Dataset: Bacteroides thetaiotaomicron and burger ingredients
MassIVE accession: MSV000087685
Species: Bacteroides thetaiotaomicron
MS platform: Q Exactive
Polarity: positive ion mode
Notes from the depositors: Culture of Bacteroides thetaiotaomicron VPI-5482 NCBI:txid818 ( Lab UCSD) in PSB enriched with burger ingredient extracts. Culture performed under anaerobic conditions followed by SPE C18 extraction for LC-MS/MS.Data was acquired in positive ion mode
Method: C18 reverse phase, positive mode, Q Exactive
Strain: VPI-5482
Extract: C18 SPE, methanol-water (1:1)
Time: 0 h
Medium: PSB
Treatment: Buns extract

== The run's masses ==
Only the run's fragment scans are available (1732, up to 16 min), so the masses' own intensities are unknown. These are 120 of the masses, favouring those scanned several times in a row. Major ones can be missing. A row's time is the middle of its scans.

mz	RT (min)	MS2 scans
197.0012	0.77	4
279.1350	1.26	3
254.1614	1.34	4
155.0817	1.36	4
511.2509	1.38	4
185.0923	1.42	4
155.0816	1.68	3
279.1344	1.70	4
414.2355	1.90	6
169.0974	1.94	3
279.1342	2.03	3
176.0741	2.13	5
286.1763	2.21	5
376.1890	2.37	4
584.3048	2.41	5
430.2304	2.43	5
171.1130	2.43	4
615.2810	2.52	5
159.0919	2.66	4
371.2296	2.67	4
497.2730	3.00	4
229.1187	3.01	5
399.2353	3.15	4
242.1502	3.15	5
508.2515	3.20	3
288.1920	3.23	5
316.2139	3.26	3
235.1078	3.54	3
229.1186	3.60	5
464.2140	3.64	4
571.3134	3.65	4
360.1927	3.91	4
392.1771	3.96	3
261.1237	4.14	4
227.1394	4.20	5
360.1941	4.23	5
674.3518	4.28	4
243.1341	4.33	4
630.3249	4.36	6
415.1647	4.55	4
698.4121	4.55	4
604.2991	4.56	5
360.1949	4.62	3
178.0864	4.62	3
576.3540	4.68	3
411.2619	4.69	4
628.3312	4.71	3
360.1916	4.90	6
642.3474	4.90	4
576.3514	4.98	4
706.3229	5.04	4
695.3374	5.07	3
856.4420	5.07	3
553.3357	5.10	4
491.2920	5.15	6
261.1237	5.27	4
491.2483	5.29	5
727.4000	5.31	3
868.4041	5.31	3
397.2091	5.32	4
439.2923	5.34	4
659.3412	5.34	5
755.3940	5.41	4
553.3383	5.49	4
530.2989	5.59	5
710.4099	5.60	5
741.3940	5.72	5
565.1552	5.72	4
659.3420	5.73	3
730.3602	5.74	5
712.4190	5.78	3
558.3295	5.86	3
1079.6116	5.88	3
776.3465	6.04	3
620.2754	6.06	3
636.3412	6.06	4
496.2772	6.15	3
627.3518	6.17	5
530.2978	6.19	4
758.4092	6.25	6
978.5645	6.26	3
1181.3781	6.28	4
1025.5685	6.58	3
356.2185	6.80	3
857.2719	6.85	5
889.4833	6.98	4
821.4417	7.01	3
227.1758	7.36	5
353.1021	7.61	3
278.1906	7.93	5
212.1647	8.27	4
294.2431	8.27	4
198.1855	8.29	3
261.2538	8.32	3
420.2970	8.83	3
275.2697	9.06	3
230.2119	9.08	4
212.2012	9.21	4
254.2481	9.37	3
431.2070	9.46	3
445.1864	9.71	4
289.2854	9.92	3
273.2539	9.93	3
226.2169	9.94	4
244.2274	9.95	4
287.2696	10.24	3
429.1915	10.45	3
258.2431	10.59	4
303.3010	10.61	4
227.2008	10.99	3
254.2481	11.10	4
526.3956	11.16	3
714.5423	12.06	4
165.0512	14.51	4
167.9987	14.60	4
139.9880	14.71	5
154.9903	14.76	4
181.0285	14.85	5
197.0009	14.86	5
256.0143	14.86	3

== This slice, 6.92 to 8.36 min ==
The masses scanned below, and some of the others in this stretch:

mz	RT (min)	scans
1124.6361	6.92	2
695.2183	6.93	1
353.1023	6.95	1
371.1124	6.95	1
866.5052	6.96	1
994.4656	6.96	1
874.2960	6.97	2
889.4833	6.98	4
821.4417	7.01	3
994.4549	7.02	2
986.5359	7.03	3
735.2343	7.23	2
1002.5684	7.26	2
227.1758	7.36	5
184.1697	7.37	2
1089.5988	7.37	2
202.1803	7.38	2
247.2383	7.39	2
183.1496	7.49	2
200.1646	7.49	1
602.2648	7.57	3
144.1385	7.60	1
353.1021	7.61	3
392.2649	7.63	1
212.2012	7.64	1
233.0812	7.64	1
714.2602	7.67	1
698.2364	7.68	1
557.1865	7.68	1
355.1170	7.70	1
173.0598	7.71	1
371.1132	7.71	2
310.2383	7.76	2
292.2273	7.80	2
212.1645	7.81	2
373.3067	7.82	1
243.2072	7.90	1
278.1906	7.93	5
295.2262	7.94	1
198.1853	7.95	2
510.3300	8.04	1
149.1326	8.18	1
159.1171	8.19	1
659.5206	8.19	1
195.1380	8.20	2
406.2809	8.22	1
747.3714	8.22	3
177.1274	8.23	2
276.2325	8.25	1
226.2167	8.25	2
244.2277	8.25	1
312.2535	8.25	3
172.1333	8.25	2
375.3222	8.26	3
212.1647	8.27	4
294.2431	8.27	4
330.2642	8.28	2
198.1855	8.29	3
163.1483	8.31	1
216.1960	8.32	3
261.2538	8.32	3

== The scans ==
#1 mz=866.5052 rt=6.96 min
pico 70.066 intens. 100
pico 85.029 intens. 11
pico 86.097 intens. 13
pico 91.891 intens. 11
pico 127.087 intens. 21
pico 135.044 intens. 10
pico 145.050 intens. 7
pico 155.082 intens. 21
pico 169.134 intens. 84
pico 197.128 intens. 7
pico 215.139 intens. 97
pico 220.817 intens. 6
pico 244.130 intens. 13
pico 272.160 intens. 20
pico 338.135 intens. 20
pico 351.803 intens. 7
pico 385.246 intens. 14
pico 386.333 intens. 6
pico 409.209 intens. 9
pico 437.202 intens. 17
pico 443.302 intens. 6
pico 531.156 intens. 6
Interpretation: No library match. No confident formula. Low-mass fragments fit 169.134 C9H17N2O+, 155.082 C7H11N2O2+, 127.087 C6H11N2O+, 86.097 C5H12N+, 85.029 C4H5O2+, 70.066 C4H8N+. Possible markers: 70.066 (proline immonium).

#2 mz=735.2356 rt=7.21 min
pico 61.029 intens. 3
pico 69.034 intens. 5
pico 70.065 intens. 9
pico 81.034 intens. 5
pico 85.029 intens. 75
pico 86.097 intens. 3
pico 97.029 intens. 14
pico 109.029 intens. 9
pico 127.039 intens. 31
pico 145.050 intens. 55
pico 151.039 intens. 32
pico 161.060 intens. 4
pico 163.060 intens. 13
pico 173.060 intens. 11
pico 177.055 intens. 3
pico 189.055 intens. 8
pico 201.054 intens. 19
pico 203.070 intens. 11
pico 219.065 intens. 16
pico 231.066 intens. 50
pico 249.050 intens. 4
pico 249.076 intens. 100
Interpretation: Tentative composition C31H43O20+. (p = 0.78).
Peak assignments: 249.076 = C13H13O5+; 231.066 = C13H11O4+; 219.065 = C12H11O4+; 203.070 = C12H11O3+; 201.054 = C12H9O3+; 189.055 = C11H9O3+; 173.060 = C11H9O2+; 163.060 = C6H11O5+; 161.060 = C10H9O2+; 151.039 = C8H7O3+; 145.050 = C6H9O4+; 127.039 = C6H7O3+; 109.029 = C6H5O2+; 97.029 = C5H5O2+; 85.029 = C4H5O2+; 81.034 = C5H5O+; 69.034 = C4H5O+

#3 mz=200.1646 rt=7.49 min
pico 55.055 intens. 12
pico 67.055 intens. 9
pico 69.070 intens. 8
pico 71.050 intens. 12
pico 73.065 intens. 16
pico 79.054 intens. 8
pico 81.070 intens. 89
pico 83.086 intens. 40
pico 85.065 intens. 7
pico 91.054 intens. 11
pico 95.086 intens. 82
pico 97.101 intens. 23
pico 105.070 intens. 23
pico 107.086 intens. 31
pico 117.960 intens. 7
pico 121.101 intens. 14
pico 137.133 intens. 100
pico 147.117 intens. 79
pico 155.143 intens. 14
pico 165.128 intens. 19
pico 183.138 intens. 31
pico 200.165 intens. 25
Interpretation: Composition C11H22NO2+; not identified further. (p = 0.99).
Peak assignments: 200.165 = C11H22NO2+ (precursor); 183.138 = C11H19O2+ loss of NH3; 165.128 = C11H17O+ loss of H2O + NH3; 155.143 = C10H19O+ loss of CH3NO; 147.117 = C11H15+ loss of 2 H2O + NH3; 137.133 = C10H17+ loss of CH5NO2; 121.101 = C9H13+; 107.086 = C8H11+; 105.070 = C8H9+; 97.101 = C7H13+; 95.086 = C7H11+; 91.054 = C7H7+; 85.065 = C5H9O+; 83.086 = C6H11+; 81.070 = C6H9+; 79.054 = C6H7+; 73.065 = C4H9O+; 71.050 = C4H7O+; 69.070 = C5H9+; 67.055 = C5H7+; 55.055 = C4H7+

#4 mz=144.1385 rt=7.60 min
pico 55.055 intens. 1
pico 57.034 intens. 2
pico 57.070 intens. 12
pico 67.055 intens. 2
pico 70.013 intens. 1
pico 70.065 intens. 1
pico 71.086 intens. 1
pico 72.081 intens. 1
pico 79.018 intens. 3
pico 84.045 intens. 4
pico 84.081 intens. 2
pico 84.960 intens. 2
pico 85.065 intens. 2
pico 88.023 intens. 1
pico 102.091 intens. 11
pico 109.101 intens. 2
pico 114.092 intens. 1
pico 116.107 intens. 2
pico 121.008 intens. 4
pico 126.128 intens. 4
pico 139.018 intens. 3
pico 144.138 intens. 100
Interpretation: Ion C8H18NO+, likely [M+H]+ of C8H17NO; structure open. (p = 0.89).
Structure candidates for C8H17NO [M+H]+, most likely first: Valpromide, CCCC(CCC)C(N)=O: 26%; Valnoctamide, CCC(C)C(CC)C(N)=O: 3%; 2-ethylhexanamide, CCCCC(CC)C(N)=O: 3%; Octanamide, CCCCCCCC(N)=O: 3%; not listed: 65%
Peak assignments: 144.138 = C8H18NO+ (precursor); 126.128 = C8H16N+ loss of H2O; 116.107 = C6H14NO+ loss of C2H4; 114.092 = C6H12NO+ loss of C2H6; 109.101 = C8H13+ loss of H2O + NH3; 102.091 = C5H12NO+ loss of C3H6; 85.065 = C5H9O+ loss of C3H9N; 84.081 = C5H10N+ loss of C3H8O; 72.081 = C4H10N+ loss of C4H8O; 71.086 = C5H11+ loss of C3H7NO; 70.065 = C4H8N+ loss of C4H10O; 67.055 = C5H7+; 57.070 = C4H9+ loss of C4H9NO; 57.034 = C3H5O+ loss of C5H13N; 55.055 = C4H7+ loss of C4H11NO

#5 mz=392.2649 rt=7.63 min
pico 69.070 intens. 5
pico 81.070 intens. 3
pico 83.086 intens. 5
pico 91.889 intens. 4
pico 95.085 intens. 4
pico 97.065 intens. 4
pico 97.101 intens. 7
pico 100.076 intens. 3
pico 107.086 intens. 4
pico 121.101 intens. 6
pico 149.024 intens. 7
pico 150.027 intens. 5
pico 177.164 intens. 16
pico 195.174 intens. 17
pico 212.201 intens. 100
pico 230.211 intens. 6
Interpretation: Ion C19H38NO7+, likely [M+H]+ of C19H37NO7; structure open. (p = 0.93).
Peak assignments: 230.211 = C13H28NO2+; 212.201 = C13H26NO+; 195.174 = C13H23O+; 177.164 = C13H21+; 149.024 = C8H5O3+; 121.101 = C9H13+; 97.101 = C7H13+; 95.085 = C7H11+; 83.086 = C6H11+; 69.070 = C5H9+

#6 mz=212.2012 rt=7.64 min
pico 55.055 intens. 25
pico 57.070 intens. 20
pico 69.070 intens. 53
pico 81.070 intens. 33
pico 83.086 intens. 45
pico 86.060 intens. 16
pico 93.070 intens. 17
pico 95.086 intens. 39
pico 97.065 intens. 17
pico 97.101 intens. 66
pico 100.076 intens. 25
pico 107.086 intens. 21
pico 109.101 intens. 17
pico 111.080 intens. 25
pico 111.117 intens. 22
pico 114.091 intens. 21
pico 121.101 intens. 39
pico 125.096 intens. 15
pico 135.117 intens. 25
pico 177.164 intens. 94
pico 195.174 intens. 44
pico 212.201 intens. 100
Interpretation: Composition C13H26NO+; not identified further. (p = 1.00).
Peak assignments: 212.201 = C13H26NO+ (precursor); 195.174 = C13H23O+ loss of NH3; 177.164 = C13H21+ loss of H2O + NH3; 135.117 = C10H15+; 125.096 = C8H13O+ loss of C5H13N; 114.091 = C6H12NO+ loss of C7H14; 111.117 = C8H15+; 111.080 = C7H11O+; 109.101 = C8H13+; 107.086 = C8H11+; 100.076 = C5H10NO+; 97.101 = C7H13+; 97.065 = C6H9O+; 95.086 = C7H11+; 93.070 = C7H9+; 86.060 = C4H8NO+; 83.086 = C6H11+; 81.070 = C6H9+; 69.070 = C5H9+; 57.070 = C4H9+; 55.055 = C4H7+

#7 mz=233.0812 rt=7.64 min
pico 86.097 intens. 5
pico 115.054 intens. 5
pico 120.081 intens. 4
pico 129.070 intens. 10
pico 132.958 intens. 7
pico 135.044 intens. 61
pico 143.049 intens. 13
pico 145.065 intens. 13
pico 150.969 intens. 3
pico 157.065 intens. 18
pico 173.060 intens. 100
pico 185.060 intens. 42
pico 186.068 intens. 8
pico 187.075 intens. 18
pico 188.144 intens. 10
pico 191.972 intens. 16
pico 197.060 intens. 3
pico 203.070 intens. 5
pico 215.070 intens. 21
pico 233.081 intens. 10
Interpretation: Composition C13H13O4+; not identified further. (p = 1.00). Likely class: Benzodioxoles.
Peak assignments: 233.081 = C13H13O4+ (precursor); 215.070 = C13H11O3+ loss of H2O; 203.070 = C12H11O3+ loss of CH2O; 187.075 = C12H11O2+ loss of CH2O2; 185.060 = C12H9O2+ loss of CH4O2; 173.060 = C11H9O2+ loss of C2H4O2; 157.065 = C11H9O+ loss of C2H4O3; 145.065 = C10H9O+ loss of C3H4O3; 143.049 = C10H7O+ loss of C3H6O3; 135.044 = C8H7O2+ loss of C5H6O2; 129.070 = C10H9+; 115.054 = C9H7+

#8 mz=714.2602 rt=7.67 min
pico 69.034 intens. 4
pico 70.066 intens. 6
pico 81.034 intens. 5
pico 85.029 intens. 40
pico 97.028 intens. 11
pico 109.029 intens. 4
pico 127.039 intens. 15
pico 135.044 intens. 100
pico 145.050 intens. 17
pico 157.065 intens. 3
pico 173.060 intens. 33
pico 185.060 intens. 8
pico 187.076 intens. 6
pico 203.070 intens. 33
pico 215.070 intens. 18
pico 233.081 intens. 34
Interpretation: Ion C32H44NO17+, likely [M+NH4]+ of C32H40O17; structure open. (p = 0.99).
Structure candidates for C32H40O17 [M+NH4]+, most likely first: Sesamolinol 4'-O-b-glucosyl (1->6)-O-b-glucoside, COc1cc(OC2OCC3C(c4ccc5c(c4)OCO5)OCC23)ccc1OC1OC(COC2OC(CO)C(O)C(O)C2O)C(O)C(O)C1O: 18%; not listed: 82%
Peak assignments: 233.081 = C13H13O4+; 215.070 = C13H11O3+; 203.070 = C12H11O3+; 187.076 = C12H11O2+; 185.060 = C12H9O2+; 173.060 = C11H9O2+; 145.050 = C6H9O4+; 135.044 = C8H7O2+; 127.039 = C6H7O3+; 109.029 = C6H5O2+; 97.028 = C5H5O2+; 85.029 = C4H5O2+; 81.034 = C5H5O+; 69.034 = C4H5O+

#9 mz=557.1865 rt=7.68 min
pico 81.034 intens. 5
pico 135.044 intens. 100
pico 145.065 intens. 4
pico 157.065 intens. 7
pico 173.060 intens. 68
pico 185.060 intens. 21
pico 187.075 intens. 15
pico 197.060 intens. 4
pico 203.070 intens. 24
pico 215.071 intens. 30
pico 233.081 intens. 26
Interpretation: Tentative composition C25H33O14+. (p = 0.84).
Peak assignments: 233.081 = C13H13O4+; 215.071 = C13H11O3+; 203.070 = C12H11O3+; 187.075 = C12H11O2+; 185.060 = C12H9O2+; 173.060 = C11H9O2+; 157.065 = C11H9O+; 135.044 = C8H7O2+; 81.034 = C5H5O+

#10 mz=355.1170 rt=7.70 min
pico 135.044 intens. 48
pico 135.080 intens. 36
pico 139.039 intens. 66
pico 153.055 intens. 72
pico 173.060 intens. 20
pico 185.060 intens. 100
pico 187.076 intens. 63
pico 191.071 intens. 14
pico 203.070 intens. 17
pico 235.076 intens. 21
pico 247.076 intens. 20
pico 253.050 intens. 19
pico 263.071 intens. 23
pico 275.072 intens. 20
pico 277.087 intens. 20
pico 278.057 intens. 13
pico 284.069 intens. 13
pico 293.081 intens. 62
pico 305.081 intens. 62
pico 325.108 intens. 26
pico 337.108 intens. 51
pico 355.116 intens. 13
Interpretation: Composition C20H19O6+; not identified further. (p = 0.99).
Peak assignments: 355.116 = C20H19O6+ (precursor); 337.108 = C20H17O5+ loss of H2O; 325.108 = C19H17O5+ loss of CH2O; 305.081 = C19H13O4+; 293.081 = C18H13O4+ loss of C2H6O2; 284.069 = C16H12O5+•; 278.057 = C17H10O4+•; 277.087 = C18H13O3+ loss of C2H6O3; 275.072 = C18H11O3+; 263.071 = C17H11O3+ loss of C3H8O3; 253.050 = C15H9O4+; 247.076 = C17H11O2+; 235.076 = C16H11O2+; 203.070 = C12H11O3+; 191.071 = C11H11O3+; 187.076 = C12H11O2+; 185.060 = C12H9O2+; 173.060 = C11H9O2+; 153.055 = C8H9O3+; 139.039 = C7H7O3+; 135.080 = C9H11O+; 135.044 = C8H7O2+

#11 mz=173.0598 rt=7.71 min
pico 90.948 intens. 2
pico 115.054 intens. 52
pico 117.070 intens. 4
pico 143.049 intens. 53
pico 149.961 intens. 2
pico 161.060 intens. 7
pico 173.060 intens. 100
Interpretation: Composition C11H9O2+; not identified further. (p = 1.00).
Peak assignments: 173.060 = C11H9O2+ (precursor); 143.049 = C10H7O+ loss of CH2O; 117.070 = C9H9+ loss of C2O2; 115.054 = C9H7+ loss of C2H2O2

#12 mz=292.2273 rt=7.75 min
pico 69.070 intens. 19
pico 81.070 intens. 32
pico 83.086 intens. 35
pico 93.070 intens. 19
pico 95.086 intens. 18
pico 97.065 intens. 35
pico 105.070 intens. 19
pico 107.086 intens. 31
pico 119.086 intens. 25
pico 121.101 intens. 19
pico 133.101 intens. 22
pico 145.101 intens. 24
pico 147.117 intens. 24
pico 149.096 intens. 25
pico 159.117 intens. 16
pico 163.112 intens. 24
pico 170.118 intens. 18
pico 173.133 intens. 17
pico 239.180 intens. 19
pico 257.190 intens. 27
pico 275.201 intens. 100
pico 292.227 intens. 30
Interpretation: Composition C18H30NO2+; not identified further. (p = 1.00).
Peak assignments: 292.227 = C18H30NO2+ (precursor); 275.201 = C18H27O2+ loss of NH3; 257.190 = C18H25O+ loss of H2O + NH3; 239.180 = C18H23+ loss of 2 H2O + NH3; 173.133 = C13H17+; 170.118 = C9H16NO2+; 163.112 = C11H15O+; 159.117 = C12H15+; 149.096 = C10H13O+; 147.117 = C11H15+; 145.101 = C11H13+; 133.101 = C10H13+; 121.101 = C9H13+; 119.086 = C9H11+; 107.086 = C8H11+; 105.070 = C8H9+; 97.065 = C6H9O+; 95.086 = C7H11+; 93.070 = C7H9+; 83.086 = C6H11+; 81.070 = C6H9+; 69.070 = C5H9+

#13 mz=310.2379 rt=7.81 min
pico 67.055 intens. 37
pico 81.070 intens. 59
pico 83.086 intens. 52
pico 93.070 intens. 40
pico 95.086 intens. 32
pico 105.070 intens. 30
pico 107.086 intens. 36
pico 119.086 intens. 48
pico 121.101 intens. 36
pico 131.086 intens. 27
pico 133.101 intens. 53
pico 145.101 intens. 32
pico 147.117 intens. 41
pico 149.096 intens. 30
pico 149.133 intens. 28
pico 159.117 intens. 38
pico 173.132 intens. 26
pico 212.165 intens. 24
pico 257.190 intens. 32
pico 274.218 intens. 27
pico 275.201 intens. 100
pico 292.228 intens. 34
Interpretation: Composition C18H32NO3+; not identified further. (p = 0.99).
Peak assignments: 292.228 = C18H30NO2+ loss of H2O; 275.201 = C18H27O2+ loss of H2O + NH3; 274.218 = C18H28NO+ loss of 2 H2O; 257.190 = C18H25O+ loss of 2 H2O + NH3; 212.165 = C12H22NO2+ loss of C6H10O; 159.117 = C12H15+; 149.133 = C11H17+; 149.096 = C10H13O+; 147.117 = C11H15+; 145.101 = C11H13+; 133.101 = C10H13+; 131.086 = C10H11+; 121.101 = C9H13+; 119.086 = C9H11+; 107.086 = C8H11+; 105.070 = C8H9+; 95.086 = C7H11+; 93.070 = C7H9+; 83.086 = C6H11+; 81.070 = C6H9+; 67.055 = C5H7+

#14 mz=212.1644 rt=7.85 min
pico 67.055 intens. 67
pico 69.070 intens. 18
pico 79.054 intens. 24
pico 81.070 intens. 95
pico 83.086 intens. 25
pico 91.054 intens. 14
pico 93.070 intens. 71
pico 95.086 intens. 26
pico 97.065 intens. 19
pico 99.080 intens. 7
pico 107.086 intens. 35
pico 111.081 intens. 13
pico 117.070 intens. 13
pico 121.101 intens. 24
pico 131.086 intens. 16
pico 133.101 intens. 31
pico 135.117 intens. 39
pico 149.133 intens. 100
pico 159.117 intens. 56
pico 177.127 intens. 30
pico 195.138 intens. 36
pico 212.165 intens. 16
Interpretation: Composition C12H22NO2+; not identified further. (p = 1.00).
Peak assignments: 212.165 = C12H22NO2+ (precursor); 195.138 = C12H19O2+ loss of NH3; 177.127 = C12H17O+ loss of H2O + NH3; 159.117 = C12H15+ loss of 2 H2O + NH3; 149.133 = C11H17+ loss of CH5NO2; 135.117 = C10H15+ loss of C2H7NO2; 133.101 = C10H13+; 131.086 = C10H11+; 121.101 = C9H13+ loss of C3H9NO2; 117.070 = C9H9+; 111.081 = C7H11O+; 107.086 = C8H11+; 99.080 = C6H11O+; 97.065 = C6H9O+; 95.086 = C7H11+; 93.070 = C7H9+; 91.054 = C7H7+; 83.086 = C6H11+; 81.070 = C6H9+; 79.054 = C6H7+; 69.070 = C5H9+; 67.055 = C5H7+

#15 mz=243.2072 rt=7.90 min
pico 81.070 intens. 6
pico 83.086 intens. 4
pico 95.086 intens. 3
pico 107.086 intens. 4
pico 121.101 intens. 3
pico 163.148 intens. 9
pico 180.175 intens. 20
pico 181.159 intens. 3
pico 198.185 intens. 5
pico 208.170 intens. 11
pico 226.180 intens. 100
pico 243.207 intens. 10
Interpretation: Ion C13H27N2O2+, likely [M+H]+ of C13H26N2O2; structure open. (p = 0.90).
Structure candidates for C13H26N2O2 [M+H]+, most likely first: tridecanediamide, NC(=O)CCCCCCCCCCCC(N)=O: 39%; not listed: 61%
Peak assignments: 243.207 = C13H27N2O2+ (precursor); 226.180 = C13H24NO2+ loss of NH3; 208.170 = C13H22NO+ loss of H2O + NH3; 198.185 = C12H24NO+ loss of CH3NO; 180.175 = C12H22N+ loss of CH5NO2; 163.148 = C12H19+; 107.086 = C8H11+; 83.086 = C6H11+; 81.070 = C6H9+

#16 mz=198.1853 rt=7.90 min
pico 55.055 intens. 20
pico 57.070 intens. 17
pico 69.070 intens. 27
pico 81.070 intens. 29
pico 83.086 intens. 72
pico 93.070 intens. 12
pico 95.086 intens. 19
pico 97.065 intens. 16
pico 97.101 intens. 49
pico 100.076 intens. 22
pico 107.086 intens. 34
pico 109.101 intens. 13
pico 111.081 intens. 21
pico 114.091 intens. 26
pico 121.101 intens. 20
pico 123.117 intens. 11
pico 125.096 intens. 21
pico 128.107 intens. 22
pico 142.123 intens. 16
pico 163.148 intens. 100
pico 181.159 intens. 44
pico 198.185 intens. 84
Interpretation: Composition C12H24NO+; not identified further. (p = 1.00).
Peak assignments: 198.185 = C12H24NO+ (precursor); 181.159 = C12H21O+ loss of NH3; 163.148 = C12H19+ loss of H2O + NH3; 142.123 = C8H16NO+ loss of C4H8; 128.107 = C7H14NO+ loss of C5H10; 125.096 = C8H13O+ loss of C4H11N; 123.117 = C9H15+ loss of C3H9NO; 121.101 = C9H13+; 114.091 = C6H12NO+ loss of C6H12; 111.081 = C7H11O+ loss of C5H13N; 109.101 = C8H13+ loss of C4H11NO; 107.086 = C8H11+; 100.076 = C5H10NO+ loss of C7H14; 97.101 = C7H13+; 97.065 = C6H9O+; 95.086 = C7H11+; 93.070 = C7H9+; 83.086 = C6H11+; 81.070 = C6H9+; 69.070 = C5H9+; 57.070 = C4H9+; 55.055 = C4H7+

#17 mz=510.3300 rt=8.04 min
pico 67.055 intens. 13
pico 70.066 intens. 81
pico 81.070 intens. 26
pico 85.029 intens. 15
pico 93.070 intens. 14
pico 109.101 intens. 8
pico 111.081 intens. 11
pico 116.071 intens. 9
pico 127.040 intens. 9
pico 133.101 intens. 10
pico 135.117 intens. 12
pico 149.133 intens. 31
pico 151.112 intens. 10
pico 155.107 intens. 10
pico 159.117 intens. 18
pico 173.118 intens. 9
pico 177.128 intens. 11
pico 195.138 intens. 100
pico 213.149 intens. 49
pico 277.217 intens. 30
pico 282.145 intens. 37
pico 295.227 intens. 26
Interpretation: Tentative composition C24H48NO10+. This scan alone may not settle the call. (p = 0.77).
Peak assignments: 277.217 = C18H29O2+; 213.149 = C12H21O3+; 195.138 = C12H19O2+; 177.128 = C12H17O+; 173.118 = C9H17O3+; 159.117 = C12H15+; 155.107 = C9H15O2+; 151.112 = C10H15O+; 149.133 = C11H17+; 135.117 = C10H15+; 133.101 = C10H13+; 127.040 = C6H7O3+; 111.081 = C7H11O+; 109.101 = C8H13+; 93.070 = C7H9+; 85.029 = C4H5O2+; 81.070 = C6H9+; 67.055 = C5H7+

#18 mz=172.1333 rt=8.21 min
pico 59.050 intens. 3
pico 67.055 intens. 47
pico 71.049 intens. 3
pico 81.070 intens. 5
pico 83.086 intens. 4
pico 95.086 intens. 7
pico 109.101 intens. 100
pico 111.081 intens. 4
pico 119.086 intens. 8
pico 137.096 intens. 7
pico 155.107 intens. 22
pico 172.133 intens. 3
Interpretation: Composition C9H18NO2+; not identified further. (p = 1.00).
Peak assignments: 172.133 = C9H18NO2+ (precursor); 155.107 = C9H15O2+ loss of NH3; 137.096 = C9H13O+ loss of H2O + NH3; 119.086 = C9H11+ loss of 2 H2O + NH3; 109.101 = C8H13+ loss of CH5NO2; 95.086 = C7H11+ loss of C2H7NO2; 83.086 = C6H11+ loss of C3H7NO2; 81.070 = C6H9+ loss of C3H9NO2; 67.055 = C5H7+

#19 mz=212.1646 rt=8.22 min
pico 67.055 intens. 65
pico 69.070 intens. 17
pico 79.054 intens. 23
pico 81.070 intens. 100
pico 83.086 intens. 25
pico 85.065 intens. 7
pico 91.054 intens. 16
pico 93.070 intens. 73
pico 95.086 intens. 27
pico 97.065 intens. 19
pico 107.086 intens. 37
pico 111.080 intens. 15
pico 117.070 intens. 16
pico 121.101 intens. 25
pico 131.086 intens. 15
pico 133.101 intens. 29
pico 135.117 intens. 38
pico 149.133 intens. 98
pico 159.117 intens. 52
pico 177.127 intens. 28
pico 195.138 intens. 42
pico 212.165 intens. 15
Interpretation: Composition C12H22NO2+; not identified further. (p = 1.00).
Peak assignments: 212.165 = C12H22NO2+ (precursor); 195.138 = C12H19O2+ loss of NH3; 177.127 = C12H17O+ loss of H2O + NH3; 159.117 = C12H15+ loss of 2 H2O + NH3; 149.133 = C11H17+ loss of CH5NO2; 135.117 = C10H15+ loss of C2H7NO2; 133.101 = C10H13+; 131.086 = C10H11+; 121.101 = C9H13+ loss of C3H9NO2; 117.070 = C9H9+; 111.080 = C7H11O+; 107.086 = C8H11+; 97.065 = C6H9O+; 95.086 = C7H11+; 93.070 = C7H9+; 91.054 = C7H7+; 85.065 = C5H9O+; 83.086 = C6H11+; 81.070 = C6H9+; 79.054 = C6H7+; 69.070 = C5H9+; 67.055 = C5H7+

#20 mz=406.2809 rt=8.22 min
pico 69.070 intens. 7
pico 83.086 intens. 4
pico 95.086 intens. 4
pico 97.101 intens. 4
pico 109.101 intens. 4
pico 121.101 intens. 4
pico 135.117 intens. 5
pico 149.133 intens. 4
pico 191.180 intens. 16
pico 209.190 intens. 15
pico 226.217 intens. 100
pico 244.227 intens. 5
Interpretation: Ion C20H40NO7+, likely [M+H]+ of C20H39NO7; structure open. (p = 0.96).
Peak assignments: 244.227 = C14H30NO2+; 226.217 = C14H28NO+; 209.190 = C14H25O+; 191.180 = C14H23+; 135.117 = C10H15+; 121.101 = C9H13+; 109.101 = C8H13+; 95.086 = C7H11+; 69.070 = C5H9+

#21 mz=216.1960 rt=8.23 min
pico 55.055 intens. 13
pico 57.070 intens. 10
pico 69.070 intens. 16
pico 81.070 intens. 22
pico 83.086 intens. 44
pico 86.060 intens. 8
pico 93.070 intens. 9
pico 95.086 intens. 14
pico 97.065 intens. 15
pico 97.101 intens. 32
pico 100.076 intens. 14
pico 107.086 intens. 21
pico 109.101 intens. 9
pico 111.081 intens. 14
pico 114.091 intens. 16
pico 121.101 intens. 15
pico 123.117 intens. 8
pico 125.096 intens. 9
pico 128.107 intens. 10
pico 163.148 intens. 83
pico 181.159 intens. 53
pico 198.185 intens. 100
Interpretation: Composition C12H26NO2+; not identified further. (p = 1.00).
Peak assignments: 198.185 = C12H24NO+ loss of H2O; 181.159 = C12H21O+ loss of H2O + NH3; 163.148 = C12H19+ loss of 2 H2O + NH3; 128.107 = C7H14NO+ loss of C5H12O; 123.117 = C9H15+; 121.101 = C9H13+; 114.091 = C6H12NO+; 111.081 = C7H11O+; 109.101 = C8H13+; 107.086 = C8H11+; 100.076 = C5H10NO+; 97.101 = C7H13+; 97.065 = C6H9O+; 95.086 = C7H11+; 93.070 = C7H9+; 86.060 = C4H8NO+; 83.086 = C6H11+; 81.070 = C6H9+; 69.070 = C5H9+; 57.070 = C4H9+; 55.055 = C4H7+

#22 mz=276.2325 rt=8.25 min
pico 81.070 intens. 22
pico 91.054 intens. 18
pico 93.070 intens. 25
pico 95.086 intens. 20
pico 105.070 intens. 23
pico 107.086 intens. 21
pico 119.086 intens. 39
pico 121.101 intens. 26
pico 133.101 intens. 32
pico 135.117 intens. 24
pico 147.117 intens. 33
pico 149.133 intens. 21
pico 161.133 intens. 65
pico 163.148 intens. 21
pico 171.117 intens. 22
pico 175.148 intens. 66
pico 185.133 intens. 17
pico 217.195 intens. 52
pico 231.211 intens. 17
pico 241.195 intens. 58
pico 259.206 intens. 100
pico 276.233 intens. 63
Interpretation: Composition C18H30NO+; not identified further. (p = 0.98).
Peak assignments: 276.233 = C18H30NO+ (precursor); 259.206 = C18H27O+ loss of NH3; 241.195 = C18H25+ loss of H2O + NH3; 231.211 = C17H27+ loss of CH3NO; 217.195 = C16H25+ loss of C2H5NO; 175.148 = C13H19+; 163.148 = C12H19+; 161.133 = C12H17+; 149.133 = C11H17+; 147.117 = C11H15+; 135.117 = C10H15+; 133.101 = C10H13+; 121.101 = C9H13+; 119.086 = C9H11+; 107.086 = C8H11+; 105.070 = C8H9+; 95.086 = C7H11+; 93.070 = C7H9+; 91.054 = C7H7+; 81.070 = C6H9+

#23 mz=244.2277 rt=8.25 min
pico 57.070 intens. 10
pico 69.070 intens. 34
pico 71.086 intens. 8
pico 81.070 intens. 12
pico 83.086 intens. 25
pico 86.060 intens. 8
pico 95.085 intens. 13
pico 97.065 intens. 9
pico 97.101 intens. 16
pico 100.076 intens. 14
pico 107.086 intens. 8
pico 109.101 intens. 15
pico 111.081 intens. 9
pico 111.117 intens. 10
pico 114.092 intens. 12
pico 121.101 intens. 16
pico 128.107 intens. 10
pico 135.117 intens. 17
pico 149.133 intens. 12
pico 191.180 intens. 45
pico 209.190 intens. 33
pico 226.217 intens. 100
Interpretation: Composition C14H30NO2+; not identified further. (p = 1.00).
Peak assignments: 226.217 = C14H28NO+ loss of H2O; 209.190 = C14H25O+ loss of H2O + NH3; 191.180 = C14H23+ loss of 2 H2O + NH3; 149.133 = C11H17+; 128.107 = C7H14NO+; 121.101 = C9H13+; 114.092 = C6H12NO+; 111.117 = C8H15+; 111.081 = C7H11O+; 109.101 = C8H13+; 107.086 = C8H11+; 100.076 = C5H10NO+; 97.101 = C7H13+; 97.065 = C6H9O+; 95.085 = C7H11+; 86.060 = C4H8NO+; 83.086 = C6H11+; 81.070 = C6H9+; 71.086 = C5H11+; 69.070 = C5H9+; 57.070 = C4H9+

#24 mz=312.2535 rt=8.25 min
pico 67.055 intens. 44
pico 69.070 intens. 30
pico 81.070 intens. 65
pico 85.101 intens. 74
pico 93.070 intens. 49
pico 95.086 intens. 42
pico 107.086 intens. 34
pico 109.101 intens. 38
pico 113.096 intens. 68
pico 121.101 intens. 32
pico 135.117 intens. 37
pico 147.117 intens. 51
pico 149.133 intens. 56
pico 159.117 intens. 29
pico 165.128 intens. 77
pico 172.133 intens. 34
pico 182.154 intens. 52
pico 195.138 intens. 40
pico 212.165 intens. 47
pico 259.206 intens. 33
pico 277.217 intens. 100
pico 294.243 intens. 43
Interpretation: Composition C18H34NO3+; not identified further. (p = 1.00).
Peak assignments: 294.243 = C18H32NO2+ loss of H2O; 277.217 = C18H29O2+ loss of H2O + NH3; 259.206 = C18H27O+ loss of 2 H2O + NH3; 212.165 = C12H22NO2+; 195.138 = C12H19O2+; 182.154 = C11H20NO+; 172.133 = C9H18NO2+; 165.128 = C11H17O+; 159.117 = C12H15+; 149.133 = C11H17+; 147.117 = C11H15+; 135.117 = C10H15+; 121.101 = C9H13+; 113.096 = C7H13O+; 109.101 = C8H13+; 107.086 = C8H11+; 95.086 = C7H11+; 93.070 = C7H9+; 85.101 = C6H13+; 81.070 = C6H9+; 69.070 = C5H9+; 67.055 = C5H7+

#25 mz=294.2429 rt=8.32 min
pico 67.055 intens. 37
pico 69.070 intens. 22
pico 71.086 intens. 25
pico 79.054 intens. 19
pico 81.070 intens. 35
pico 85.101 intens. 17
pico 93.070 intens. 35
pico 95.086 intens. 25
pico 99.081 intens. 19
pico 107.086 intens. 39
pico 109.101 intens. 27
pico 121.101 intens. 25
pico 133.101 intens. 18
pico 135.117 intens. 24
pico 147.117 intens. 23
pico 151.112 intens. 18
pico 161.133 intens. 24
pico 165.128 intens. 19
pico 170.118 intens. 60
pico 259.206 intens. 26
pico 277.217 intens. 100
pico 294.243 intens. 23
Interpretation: Composition C18H32NO2+; not identified further. (p = 0.98).
Peak assignments: 294.243 = C18H32NO2+ (precursor); 277.217 = C18H29O2+ loss of NH3; 259.206 = C18H27O+ loss of H2O + NH3; 170.118 = C9H16NO2+; 165.128 = C11H17O+; 161.133 = C12H17+; 151.112 = C10H15O+; 147.117 = C11H15+; 135.117 = C10H15+; 133.101 = C10H13+; 121.101 = C9H13+; 109.101 = C8H13+; 107.086 = C8H11+; 99.081 = C6H11O+; 95.086 = C7H11+; 93.070 = C7H9+; 85.101 = C6H13+; 81.070 = C6H9+; 79.054 = C6H7+; 71.086 = C5H11+; 69.070 = C5H9+; 67.055 = C5H7+

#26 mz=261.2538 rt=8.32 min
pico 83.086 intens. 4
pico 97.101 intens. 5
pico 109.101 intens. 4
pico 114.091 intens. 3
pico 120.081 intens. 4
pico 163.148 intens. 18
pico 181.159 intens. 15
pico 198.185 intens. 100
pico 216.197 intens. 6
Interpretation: Tentative composition C14H33N2O2+. (p = 0.69).
Peak assignments: 216.197 = C12H26NO2+ loss of C2H7N; 198.185 = C12H24NO+; 97.101 = C7H13+; 83.086 = C6H11+

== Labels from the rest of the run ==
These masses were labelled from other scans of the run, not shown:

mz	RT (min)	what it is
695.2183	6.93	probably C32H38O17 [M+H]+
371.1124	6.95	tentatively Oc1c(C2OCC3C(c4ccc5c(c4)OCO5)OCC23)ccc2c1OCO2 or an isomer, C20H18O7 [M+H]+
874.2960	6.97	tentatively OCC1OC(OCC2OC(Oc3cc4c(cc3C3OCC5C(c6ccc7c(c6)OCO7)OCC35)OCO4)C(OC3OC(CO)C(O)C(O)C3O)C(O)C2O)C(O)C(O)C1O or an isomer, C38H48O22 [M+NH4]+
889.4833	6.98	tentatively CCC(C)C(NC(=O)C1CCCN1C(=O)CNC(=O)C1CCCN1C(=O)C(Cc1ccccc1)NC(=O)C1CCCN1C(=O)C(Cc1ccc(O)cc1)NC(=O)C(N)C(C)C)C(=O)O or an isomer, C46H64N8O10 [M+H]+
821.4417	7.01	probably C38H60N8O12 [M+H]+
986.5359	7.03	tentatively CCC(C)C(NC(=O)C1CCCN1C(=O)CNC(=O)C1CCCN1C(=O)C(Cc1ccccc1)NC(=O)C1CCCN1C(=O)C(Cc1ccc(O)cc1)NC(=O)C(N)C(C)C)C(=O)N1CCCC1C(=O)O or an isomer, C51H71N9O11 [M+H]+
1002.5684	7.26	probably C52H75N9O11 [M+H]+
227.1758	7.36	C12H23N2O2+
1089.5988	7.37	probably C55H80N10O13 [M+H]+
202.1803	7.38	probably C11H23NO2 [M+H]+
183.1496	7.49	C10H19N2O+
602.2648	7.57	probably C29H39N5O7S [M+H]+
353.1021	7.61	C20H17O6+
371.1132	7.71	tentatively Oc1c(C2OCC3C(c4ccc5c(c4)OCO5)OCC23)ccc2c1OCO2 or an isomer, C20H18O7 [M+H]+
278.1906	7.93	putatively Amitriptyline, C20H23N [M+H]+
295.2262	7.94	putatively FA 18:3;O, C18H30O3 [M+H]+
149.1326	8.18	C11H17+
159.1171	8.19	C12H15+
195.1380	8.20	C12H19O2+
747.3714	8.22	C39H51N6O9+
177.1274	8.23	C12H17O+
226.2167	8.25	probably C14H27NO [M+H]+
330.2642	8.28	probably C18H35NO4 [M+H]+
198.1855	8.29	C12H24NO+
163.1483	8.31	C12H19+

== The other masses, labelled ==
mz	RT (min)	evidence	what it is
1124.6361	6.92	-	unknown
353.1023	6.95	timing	probably [M+H-H2O]+ of the molecule that gives 371.1124 (C20H18O7)
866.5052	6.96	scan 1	unknown
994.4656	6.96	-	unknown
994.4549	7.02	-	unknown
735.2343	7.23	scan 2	tentatively C31H43O20+
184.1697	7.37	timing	probably [M+H-H2O]+ of the molecule that gives 202.1803 (C11H23NO2)
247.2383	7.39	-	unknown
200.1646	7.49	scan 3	C11H22NO2+
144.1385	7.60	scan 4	probably C8H17NO [M+H]+
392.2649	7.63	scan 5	probably C19H37NO7 [M+H]+
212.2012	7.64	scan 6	C13H26NO+
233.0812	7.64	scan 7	C13H13O4+
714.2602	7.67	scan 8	probably C32H40O17 [M+NH4]+
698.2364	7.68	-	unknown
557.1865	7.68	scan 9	tentatively C25H33O14+
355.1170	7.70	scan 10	C20H19O6+
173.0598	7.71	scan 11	C11H9O2+
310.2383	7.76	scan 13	C18H32NO3+
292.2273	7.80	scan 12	C18H30NO2+
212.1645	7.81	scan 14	C12H22NO2+
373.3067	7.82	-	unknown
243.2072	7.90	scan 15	probably C13H26N2O2 [M+H]+
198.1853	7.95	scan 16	C12H24NO+
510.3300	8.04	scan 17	tentatively C24H48NO10+
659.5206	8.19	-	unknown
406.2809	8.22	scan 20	probably C20H39NO7 [M+H]+
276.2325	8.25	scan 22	C18H30NO+
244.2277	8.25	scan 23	C14H30NO2+
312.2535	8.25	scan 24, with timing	probably [M+H-H2O]+ of the molecule that gives 330.2642 (C18H35NO4)
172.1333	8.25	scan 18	C9H18NO2+
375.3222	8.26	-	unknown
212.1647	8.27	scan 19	C12H22NO2+
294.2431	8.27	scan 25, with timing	probably [M+H-2H2O]+ of the molecule that gives 330.2642 (C18H35NO4)
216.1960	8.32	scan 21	C12H26NO2+
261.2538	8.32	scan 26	tentatively C14H33N2O2+

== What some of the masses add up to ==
- At 6.95 min, 2 masses probably come from one molecule, tentatively Oc1c(C2OCC3C(c4ccc5c(c4)OCO5)OCC23)ccc2c1OCO2 or an isomer (C20H18O7): 371.1124 [M+H]+ and 353.1023 [M+H-H2O]+.
- At 7.38 min, 2 masses probably come from one molecule, C11H23NO2: 202.1803 [M+H]+ and 184.1697 [M+H-H2O]+.
- At 8.28 min, 3 masses probably come from one molecule, C18H35NO4: 330.2642 [M+H]+, 312.2535 [M+H-H2O]+ and 294.2431 [M+H-2H2O]+.